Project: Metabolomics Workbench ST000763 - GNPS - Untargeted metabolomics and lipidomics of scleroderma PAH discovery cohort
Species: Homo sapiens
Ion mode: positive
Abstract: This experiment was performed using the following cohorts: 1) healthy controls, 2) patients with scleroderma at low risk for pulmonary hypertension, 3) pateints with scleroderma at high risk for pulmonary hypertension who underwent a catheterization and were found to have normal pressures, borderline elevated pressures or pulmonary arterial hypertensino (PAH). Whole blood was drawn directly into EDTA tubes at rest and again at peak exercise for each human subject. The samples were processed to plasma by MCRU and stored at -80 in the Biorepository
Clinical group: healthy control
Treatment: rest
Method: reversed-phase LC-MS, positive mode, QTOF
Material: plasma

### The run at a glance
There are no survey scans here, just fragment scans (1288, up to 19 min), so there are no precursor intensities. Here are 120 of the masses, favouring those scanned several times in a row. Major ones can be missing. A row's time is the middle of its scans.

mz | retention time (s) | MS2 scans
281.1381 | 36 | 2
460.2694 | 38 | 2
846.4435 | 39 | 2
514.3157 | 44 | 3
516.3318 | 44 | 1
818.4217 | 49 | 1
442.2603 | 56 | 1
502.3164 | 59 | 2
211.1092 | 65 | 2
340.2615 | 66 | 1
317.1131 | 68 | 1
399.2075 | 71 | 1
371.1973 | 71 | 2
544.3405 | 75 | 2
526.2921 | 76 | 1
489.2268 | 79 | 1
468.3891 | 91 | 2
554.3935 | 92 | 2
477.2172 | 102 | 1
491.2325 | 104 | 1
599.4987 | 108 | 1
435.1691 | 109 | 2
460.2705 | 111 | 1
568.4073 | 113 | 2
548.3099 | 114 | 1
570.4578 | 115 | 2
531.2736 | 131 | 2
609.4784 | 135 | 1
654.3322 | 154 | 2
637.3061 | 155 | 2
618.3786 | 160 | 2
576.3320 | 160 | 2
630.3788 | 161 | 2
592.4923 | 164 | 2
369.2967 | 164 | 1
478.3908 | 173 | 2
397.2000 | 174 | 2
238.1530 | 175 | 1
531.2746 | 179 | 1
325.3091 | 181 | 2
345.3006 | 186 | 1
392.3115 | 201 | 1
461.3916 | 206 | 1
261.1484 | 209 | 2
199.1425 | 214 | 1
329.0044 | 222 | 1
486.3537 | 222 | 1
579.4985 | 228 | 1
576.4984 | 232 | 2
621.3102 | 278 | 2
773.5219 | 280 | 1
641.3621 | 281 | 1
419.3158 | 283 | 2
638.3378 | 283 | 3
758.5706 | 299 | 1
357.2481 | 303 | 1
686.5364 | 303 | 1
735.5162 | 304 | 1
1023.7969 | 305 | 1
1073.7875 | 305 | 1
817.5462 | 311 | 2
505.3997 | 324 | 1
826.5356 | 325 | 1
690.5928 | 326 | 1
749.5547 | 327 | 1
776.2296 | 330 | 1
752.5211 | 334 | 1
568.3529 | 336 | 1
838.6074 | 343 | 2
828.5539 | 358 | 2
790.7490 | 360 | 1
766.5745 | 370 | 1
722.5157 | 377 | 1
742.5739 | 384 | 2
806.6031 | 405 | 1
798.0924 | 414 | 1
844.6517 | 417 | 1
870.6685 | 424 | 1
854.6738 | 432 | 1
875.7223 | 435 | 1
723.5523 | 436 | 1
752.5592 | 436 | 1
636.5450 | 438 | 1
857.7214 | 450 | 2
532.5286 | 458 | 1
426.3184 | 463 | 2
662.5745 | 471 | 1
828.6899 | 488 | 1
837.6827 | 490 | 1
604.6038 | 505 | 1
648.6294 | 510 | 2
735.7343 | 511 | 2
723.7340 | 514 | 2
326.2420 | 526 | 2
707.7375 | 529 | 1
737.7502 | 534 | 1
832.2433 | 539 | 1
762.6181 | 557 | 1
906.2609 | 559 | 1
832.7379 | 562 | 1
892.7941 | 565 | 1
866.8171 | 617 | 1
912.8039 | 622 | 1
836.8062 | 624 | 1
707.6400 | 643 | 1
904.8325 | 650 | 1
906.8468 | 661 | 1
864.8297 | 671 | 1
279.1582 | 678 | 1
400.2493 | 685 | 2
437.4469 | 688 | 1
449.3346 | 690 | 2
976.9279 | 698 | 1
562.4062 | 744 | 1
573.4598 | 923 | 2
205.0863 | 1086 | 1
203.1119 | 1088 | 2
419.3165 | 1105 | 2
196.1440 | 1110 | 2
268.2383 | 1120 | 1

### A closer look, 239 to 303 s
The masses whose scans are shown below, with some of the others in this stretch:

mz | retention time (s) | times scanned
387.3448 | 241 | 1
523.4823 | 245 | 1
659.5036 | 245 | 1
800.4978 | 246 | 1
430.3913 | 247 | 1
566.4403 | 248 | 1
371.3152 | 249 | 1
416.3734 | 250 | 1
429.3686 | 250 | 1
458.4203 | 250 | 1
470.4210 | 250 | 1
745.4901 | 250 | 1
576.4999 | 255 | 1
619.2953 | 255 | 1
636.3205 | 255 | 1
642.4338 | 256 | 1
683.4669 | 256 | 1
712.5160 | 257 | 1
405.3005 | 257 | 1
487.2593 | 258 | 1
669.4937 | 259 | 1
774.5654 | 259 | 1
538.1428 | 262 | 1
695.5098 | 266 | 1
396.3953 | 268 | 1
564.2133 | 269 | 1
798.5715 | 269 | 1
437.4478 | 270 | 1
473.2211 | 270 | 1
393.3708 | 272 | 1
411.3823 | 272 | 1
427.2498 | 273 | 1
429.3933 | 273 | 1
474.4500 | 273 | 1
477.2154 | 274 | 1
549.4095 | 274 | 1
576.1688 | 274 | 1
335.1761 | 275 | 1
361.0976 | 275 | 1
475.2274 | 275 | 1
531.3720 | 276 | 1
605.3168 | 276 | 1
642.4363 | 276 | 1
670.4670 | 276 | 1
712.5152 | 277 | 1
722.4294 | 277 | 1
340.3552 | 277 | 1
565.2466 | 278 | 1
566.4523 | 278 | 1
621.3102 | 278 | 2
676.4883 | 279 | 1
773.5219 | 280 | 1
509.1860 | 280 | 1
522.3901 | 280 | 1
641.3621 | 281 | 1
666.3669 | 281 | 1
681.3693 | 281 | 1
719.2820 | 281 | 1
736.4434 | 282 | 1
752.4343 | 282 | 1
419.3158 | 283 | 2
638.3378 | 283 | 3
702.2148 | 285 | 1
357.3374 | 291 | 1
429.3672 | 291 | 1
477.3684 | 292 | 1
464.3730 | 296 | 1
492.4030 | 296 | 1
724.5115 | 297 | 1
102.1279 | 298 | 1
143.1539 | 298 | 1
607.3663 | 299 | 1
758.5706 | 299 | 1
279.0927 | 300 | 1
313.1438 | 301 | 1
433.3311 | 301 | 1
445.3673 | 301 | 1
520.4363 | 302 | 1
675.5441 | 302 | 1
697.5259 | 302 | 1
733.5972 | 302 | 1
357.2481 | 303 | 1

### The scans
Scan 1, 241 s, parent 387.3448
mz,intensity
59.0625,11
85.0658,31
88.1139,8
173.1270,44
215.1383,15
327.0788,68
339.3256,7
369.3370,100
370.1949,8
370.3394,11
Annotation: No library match. Formula: undetermined. By mass alone: 85.0658 C5H9O+.

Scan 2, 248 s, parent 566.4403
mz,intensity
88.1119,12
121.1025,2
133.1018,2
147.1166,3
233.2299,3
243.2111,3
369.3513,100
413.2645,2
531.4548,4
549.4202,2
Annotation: [M+NH4]+ of C33H56O6; a weak lead is cholesteryl galactoside, CC(C)CCCC(C)C1CCC2C3CC=C4CC(OC5OC(CO)C(O)C(O)C5O)CCC4(C)C3CCC12C or something close to it. Confidence 0.64. Class: Steroids and steroid derivatives.
Peak formulas, by exact mass:
  m/z 369.3513 C27H45+ (loss of C6H15NO6)

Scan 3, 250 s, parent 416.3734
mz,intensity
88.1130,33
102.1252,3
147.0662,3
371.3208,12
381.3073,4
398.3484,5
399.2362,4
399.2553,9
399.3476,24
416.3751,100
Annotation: Composition C24H50NO4+; not identified further. Confidence 0.90. Class: Fatty Acyls. This scan alone may not settle the call.
Peak formulas, by exact mass:
  m/z 147.0662 C6H11O4+
  m/z 399.3476 C24H47O4+ (loss of NH3)
  m/z 416.3751 C24H50NO4+ precursor

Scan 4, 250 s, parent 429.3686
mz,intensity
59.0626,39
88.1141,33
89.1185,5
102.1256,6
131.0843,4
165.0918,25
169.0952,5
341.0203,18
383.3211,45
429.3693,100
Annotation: Composition C24H49N2O4+; not identified further. This ion alone may not settle the call.

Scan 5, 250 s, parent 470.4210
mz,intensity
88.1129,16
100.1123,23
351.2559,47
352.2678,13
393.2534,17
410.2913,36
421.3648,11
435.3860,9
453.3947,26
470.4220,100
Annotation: Tentative composition C28H56NO4+. This scan alone may not settle the call.

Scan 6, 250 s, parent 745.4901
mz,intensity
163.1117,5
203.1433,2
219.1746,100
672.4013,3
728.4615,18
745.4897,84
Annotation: [M+NH4]+ of C44H61N3O6; best candidate, uncertain: CC(C)(C)c1cc(Cn2c(=O)n(Cc3cc(C(C)(C)C)c(O)c(C(C)(C)C)c3)c(=O)n(Cc3cc(C(C)(C)C)c(O)c(C(C)(C)C)c3)c2=O)ccc1O. Confidence 0.67. Class: Benzene and substituted derivatives.
Peak formulas, by exact mass:
  m/z 163.1117 C11H15O+
  m/z 219.1746 C15H23O+
  m/z 728.4615 C44H62N3O6+ (loss of NH3)
  m/z 745.4897 C44H65N4O6+ precursor
Ranked candidates for C44H61N3O6 [M+NH4]+:
  CC(C)(C)c1cc(Cn2c(=O)n(Cc3cc(C(C)(C)C)c(O)c(C(C)(C)C)c3)c(=O)n(Cc3cc(C(C)(C)C)c(O)c(C(C)(C)C)c3)c2=O)ccc1O, p=0.67
  other, p=0.33

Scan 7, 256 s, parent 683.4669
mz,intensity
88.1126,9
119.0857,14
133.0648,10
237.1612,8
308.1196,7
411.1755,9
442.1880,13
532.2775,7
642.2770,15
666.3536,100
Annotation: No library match. Formula: undetermined. By mass alone: 119.0857 C9H11+, 88.1126 C5H14N+.

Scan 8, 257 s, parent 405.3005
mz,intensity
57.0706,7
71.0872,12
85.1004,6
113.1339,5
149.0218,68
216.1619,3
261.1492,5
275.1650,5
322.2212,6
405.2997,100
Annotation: Composition C25H41O4+; not identified further. This scan alone may not settle the call.

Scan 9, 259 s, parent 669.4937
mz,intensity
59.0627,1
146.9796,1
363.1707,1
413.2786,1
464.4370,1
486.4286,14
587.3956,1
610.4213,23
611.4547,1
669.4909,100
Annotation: Tentatively the lipid SM 30:1;O2 (C35H71N2O6P, [M+Na]+). Confidence 0.53.
Peak formulas, by exact mass:
  m/z 610.4213 C32H62NNaO6P+ (loss of C3H9N)
  m/z 669.4909 C35H71N2NaO6P+ precursor

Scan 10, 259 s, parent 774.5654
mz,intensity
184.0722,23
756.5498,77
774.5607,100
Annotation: Tentative composition C42H81NO9P+. This scan alone may not settle the call.

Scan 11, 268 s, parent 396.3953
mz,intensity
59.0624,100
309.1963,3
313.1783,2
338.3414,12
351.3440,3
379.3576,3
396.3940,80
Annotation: Tentative composition C24H50N3O+. This ion alone may not settle the call. Much of the strong signal is not assigned to this ion.

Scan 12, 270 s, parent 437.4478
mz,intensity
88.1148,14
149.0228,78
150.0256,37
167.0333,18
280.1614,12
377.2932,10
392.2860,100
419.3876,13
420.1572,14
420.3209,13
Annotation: Tentative composition C28H57N2O+. This scan alone may not settle the call. Much of the strong signal is not assigned to this ion.

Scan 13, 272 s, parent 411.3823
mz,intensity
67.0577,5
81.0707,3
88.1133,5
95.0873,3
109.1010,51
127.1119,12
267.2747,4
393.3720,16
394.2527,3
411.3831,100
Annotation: Tentative composition C26H51O3+. This scan alone may not settle the call. Confidence 0.77.
Peak formulas, by exact mass:
  m/z 81.0707 C6H9+
  m/z 109.1010 C8H13+
  m/z 127.1119 C8H15O+
  m/z 393.3720 C26H49O2+ (loss of H2O)
  m/z 411.3831 C26H51O3+ precursor

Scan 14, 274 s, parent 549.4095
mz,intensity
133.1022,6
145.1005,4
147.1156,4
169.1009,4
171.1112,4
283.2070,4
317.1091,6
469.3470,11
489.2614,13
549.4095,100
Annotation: Tentative composition C40H53O+.

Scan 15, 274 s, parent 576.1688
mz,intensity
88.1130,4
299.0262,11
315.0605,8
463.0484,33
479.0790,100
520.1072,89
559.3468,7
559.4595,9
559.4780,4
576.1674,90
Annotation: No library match. Ranked ion formulas (unconfirmed): C25H31NNaO13+, score 0.62. The first would be C25H31NO13 as [M+Na]+. If C25H31NNaO13+: fragment formulas: 520.1072 C21H23NNaO13+, 479.0790 C19H20NaO13+, 463.0484 C18H16NaO13+, 299.0262 C8H11O12+. Losses from the precursor: C4H8 to 520.1072.

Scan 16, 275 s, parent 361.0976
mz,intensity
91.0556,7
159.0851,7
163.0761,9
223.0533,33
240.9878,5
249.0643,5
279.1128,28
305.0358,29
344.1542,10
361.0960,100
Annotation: Tentative composition C15H23O6P2+. Possibly formed in the source.

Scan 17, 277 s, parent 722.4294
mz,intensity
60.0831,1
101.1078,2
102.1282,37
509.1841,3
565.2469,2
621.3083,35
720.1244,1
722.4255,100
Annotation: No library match. Formula: undetermined. By mass alone: 102.1282 C6H16N+, 101.1078 C5H13N2+.

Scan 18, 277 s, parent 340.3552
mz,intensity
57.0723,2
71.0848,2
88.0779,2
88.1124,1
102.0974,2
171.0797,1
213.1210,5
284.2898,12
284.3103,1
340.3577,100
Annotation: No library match. Formula: undetermined. By mass alone: 88.1124 C5H14N+, 71.0848 C5H11+.

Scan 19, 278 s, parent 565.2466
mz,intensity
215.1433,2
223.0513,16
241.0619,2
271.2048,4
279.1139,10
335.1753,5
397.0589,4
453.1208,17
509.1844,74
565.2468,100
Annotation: Tentative composition C29H43O7P2+. Confidence 0.58.
Peak formulas, by exact mass:
  m/z 223.0513 C11H12O3P+
  m/z 271.2048 C19H27O+
  m/z 335.1753 C12H33O6P2+
  m/z 397.0589 C17H19O7P2+ (loss of C12H24)
  m/z 453.1208 C21H27O7P2+ (loss of C8H16)
  m/z 509.1844 C25H35O7P2+ (loss of C4H8)
  m/z 565.2468 C29H43O7P2+ precursor

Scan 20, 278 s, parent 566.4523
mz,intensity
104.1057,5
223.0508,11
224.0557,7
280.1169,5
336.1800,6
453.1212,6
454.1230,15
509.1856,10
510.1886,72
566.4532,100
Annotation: Tentative composition C30H65NO6P+.

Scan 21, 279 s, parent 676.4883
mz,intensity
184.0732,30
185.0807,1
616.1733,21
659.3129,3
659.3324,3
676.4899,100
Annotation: Level 3: PC 28:1 | C36H70NO8P | [M+H]+.
Peak formulas, by exact mass:
  m/z 184.0732 C5H15NO4P+
  m/z 676.4899 C36H71NO8P+ precursor

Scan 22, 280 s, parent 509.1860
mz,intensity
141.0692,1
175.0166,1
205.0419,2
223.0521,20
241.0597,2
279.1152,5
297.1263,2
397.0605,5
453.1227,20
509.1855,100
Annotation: Likely metal adduct ion. Confidence 0.66.

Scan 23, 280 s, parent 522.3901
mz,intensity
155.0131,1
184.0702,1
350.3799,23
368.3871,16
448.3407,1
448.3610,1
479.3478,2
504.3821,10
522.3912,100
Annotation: Tentatively the lipid LPE O-22:1 (C27H56NO6P, [M+H]+). Confidence 0.91.
Peak formulas, by exact mass:
  m/z 350.3799 C24H48N+ (loss of C3H9O6P)
  m/z 368.3871 C24H50NO+ (loss of C3H7O5P)
  m/z 479.3478 C25H52O6P+ (loss of C2H5N)
  m/z 504.3821 C27H55NO5P+ (loss of H2O)
  m/z 522.3912 C27H57NO6P+ precursor

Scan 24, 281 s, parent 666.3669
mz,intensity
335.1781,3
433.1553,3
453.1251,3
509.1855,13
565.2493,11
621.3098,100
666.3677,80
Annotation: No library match. Ranked ion formulas (unconfirmed): C31H56NO14+, score 0.10. Losses from the precursor: C2H7N to 621.3098.

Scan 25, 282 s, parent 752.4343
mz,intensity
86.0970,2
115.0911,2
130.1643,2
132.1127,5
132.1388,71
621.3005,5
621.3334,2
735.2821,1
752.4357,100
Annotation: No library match. Formula: undetermined. By mass alone: 132.1388 C7H18NO+, 132.1127 C5H14N3O+.

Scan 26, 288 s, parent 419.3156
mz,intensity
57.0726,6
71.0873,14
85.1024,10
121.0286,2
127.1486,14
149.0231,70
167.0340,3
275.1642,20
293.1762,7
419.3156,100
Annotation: Likely Diisononyl phthalate, CC(C)CCCCCCOC(=O)c1ccccc1C(=O)OCCCCCCC(C)C or a close isomer (C26H42O4, [M+H]+). Confidence 0.76. Class: Benzene and substituted derivatives.
Peak formulas, by exact mass:
  m/z 127.1486 C9H19+
  m/z 149.0231 C8H5O3+
  m/z 275.1642 C17H23O3+ (loss of C9H20O)
  m/z 293.1762 C17H25O4+ (loss of C9H18)
  m/z 419.3156 C26H43O4+ precursor

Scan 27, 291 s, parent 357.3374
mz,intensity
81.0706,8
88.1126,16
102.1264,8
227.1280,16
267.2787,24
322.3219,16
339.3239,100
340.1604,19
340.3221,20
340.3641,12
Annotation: Composition C22H45O3+; not identified further. This scan alone may not settle the call.

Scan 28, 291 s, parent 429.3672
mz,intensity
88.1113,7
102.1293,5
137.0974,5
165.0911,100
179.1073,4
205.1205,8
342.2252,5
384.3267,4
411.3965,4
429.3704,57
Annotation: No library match. Ranked ion formulas (unconfirmed): C24H49N2O4+, score 0.41. By mass alone: 88.1113 C5H14N+.

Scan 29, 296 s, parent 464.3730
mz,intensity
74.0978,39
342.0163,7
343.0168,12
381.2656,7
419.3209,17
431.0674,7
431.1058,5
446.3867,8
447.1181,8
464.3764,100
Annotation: Tentative composition C28H50NO4+. This scan alone may not settle the call.

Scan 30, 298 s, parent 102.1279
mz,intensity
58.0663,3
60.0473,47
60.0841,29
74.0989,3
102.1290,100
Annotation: Tentative composition C6H16N+.

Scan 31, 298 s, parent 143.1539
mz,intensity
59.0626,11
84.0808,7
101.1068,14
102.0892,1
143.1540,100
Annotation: Ion C8H19N2+, likely [M+H]+ of C8H18N2; structure open. Confidence 0.87. Class: Organonitrogen compounds.
Peak formulas, by exact mass:
  m/z 84.0808 C5H10N+ (loss of C3H9N)
  m/z 101.1068 C5H13N2+ (loss of C3H6)
  m/z 143.1540 C8H19N2+ precursor
Ranked candidates for C8H18N2 [M+H]+:
  N,N'-di(propan-2-yl)ethene-1,2-diamine, CC(C)NC=CNC(C)C, p=0.06
  N,N'-di(propan-2-yl)ethanimidamide, CC(=NC(C)C)NC(C)C, p=0.06
  other, p=0.88

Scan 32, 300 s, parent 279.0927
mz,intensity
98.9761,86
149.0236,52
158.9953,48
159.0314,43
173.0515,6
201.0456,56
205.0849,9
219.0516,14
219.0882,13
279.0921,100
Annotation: Composition C18H16OP+; not identified further. Much of the strong signal is not assigned to this ion.

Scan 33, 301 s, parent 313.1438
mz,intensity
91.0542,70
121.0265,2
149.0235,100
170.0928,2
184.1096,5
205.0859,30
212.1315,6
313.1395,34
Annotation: Likely Benzyl butyl phthalate, CCCCOC(=O)c1ccccc1C(=O)OCc1ccccc1 or a close isomer (C19H20O4, [M+H]+). Confidence 0.81.
Peak formulas, by exact mass:
  m/z 91.0542 C7H7+
  m/z 149.0235 C8H5O3+ (loss of C11H16O)
  m/z 205.0859 C12H13O3+ (loss of C7H8O)
Ranked candidates for C19H20O4 [M+H]+:
  Benzyl butyl phthalate, CCCCOC(=O)c1ccccc1C(=O)OCc1ccccc1, p=0.45
  other, p=0.55

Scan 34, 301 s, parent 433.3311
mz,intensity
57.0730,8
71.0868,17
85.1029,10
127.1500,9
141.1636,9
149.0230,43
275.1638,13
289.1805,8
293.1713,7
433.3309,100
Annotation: Composition C27H45O4+; not identified further. This scan alone may not settle the call. Confidence 0.96.
Peak formulas, by exact mass:
  m/z 141.1636 C10H21+
  m/z 149.0230 C8H5O3+
  m/z 275.1638 C17H23O3+ (loss of C10H22O)
  m/z 289.1805 C18H25O3+ (loss of C9H20O)
  m/z 433.3309 C27H45O4+ precursor

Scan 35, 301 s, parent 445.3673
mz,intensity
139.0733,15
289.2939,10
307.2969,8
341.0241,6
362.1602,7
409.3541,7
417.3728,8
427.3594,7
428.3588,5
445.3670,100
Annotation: Tentative composition C29H49O3+.

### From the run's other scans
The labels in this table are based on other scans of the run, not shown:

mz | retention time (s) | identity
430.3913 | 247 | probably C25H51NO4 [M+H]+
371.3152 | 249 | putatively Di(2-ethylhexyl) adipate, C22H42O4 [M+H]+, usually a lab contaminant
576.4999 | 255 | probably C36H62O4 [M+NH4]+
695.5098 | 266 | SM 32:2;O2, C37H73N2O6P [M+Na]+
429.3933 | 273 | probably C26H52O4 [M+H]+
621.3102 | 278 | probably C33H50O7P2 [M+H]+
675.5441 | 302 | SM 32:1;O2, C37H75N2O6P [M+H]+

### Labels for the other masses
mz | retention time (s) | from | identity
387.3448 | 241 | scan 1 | unknown
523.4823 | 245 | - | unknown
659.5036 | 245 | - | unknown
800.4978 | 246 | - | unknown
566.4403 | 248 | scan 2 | tentatively cholesteryl galactoside or an isomer, C33H56O6 [M+NH4]+
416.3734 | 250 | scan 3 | probably C24H50NO4+
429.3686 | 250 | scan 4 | probably C24H49N2O4+
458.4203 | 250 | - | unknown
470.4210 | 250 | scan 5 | tentatively C28H56NO4+
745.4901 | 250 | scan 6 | tentatively CC(C)(C)c1cc(Cn2c(=O)n(Cc3cc(C(C)(C)C)c(O)c(C(C)(C)C)c3)c(=O)n(Cc3cc(C(C)(C)C)c(O)c(C(C)(C)C)c3)c2=O)ccc1O, C44H61N3O6 [M+NH4]+, usually a lab contaminant
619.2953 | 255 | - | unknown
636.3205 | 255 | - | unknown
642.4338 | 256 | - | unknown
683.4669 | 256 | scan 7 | unknown
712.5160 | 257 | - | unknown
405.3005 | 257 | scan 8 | probably C25H41O4+
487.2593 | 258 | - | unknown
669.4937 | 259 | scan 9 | tentatively SM 30:1;O2, C35H71N2O6P [M+Na]+
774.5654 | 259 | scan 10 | tentatively C42H81NO9P+
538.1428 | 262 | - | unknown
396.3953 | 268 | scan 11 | tentatively C24H50N3O+ (the spectrum may be mixed)
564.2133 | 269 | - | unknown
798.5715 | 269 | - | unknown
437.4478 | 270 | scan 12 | tentatively C28H57N2O+ (the spectrum may be mixed)
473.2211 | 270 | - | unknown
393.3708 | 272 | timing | probably [M+H-2H2O]+ of the molecule that gives 429.3933 (C26H52O4)
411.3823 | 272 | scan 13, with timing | probably [M+H-H2O]+ of the molecule that gives 429.3933 (C26H52O4)
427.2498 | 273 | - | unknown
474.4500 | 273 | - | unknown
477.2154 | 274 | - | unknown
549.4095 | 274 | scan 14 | tentatively C40H53O+
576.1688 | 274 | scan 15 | unknown
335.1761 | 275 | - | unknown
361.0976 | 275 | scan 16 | tentatively C15H23O6P2+
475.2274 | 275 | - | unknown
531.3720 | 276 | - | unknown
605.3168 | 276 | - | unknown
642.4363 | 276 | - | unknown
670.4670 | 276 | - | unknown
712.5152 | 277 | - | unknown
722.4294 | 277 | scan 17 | unknown
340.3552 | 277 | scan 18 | unknown
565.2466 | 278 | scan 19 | tentatively C29H43O7P2+
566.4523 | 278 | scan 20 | tentatively C30H65NO6P+
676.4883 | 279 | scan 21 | PC 28:1, C36H70NO8P [M+H]+
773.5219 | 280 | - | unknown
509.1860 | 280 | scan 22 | probably a metal adduct ion
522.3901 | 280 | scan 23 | tentatively LPE O-22:1, C27H56NO6P [M+H]+
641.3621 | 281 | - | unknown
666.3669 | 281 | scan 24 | unknown
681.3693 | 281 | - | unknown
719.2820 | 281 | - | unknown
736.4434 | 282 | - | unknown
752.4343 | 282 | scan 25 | unknown
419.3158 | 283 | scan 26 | likely Diisononyl phthalate or an isomer, C26H42O4 [M+H]+, usually a lab contaminant
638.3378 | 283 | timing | probably [M+NH4]+ of the molecule that gives 621.3102 (C33H50O7P2)
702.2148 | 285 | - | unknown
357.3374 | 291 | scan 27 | probably C22H45O3+
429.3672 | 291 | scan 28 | unknown
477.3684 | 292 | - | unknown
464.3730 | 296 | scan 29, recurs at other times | tentatively C28H50NO4+ (perhaps background, or a peak's tail)
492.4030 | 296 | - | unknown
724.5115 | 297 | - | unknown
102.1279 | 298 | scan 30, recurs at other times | tentatively C6H16N+ (perhaps background, or a peak's tail)
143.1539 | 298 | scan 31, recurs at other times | probably C8H18N2 [M+H]+ (perhaps background, or a peak's tail)
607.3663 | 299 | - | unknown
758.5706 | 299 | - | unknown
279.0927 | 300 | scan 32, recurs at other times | probably C18H16OP+ (the spectrum may be mixed) (perhaps background, or a peak's tail)
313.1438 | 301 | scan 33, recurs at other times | likely Benzyl butyl phthalate or an isomer, C19H20O4 [M+H]+, usually a lab contaminant (perhaps background, or a peak's tail)
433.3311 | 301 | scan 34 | probably C27H45O4+
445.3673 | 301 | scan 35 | tentatively C29H49O3+
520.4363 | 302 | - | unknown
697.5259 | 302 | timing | probably [M+Na]+ of the molecule that gives 675.5441 (SM 32:1;O2)
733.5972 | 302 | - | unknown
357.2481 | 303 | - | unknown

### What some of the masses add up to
- At 273 s, 3 masses probably come from one molecule, C26H52O4: 429.3933 [M+H]+, 411.3823 [M+H-H2O]+ and 393.3708 [M+H-2H2O]+.
- At 278 s, 2 masses probably come from one molecule, C33H50O7P2: 621.3102 [M+H]+ and 638.3378 [M+NH4]+.
- At 302 s, 2 masses probably come from one molecule, SM 32:1;O2 (C37H75N2O6P): 675.5441 [M+H]+ and 697.5259 [M+Na]+.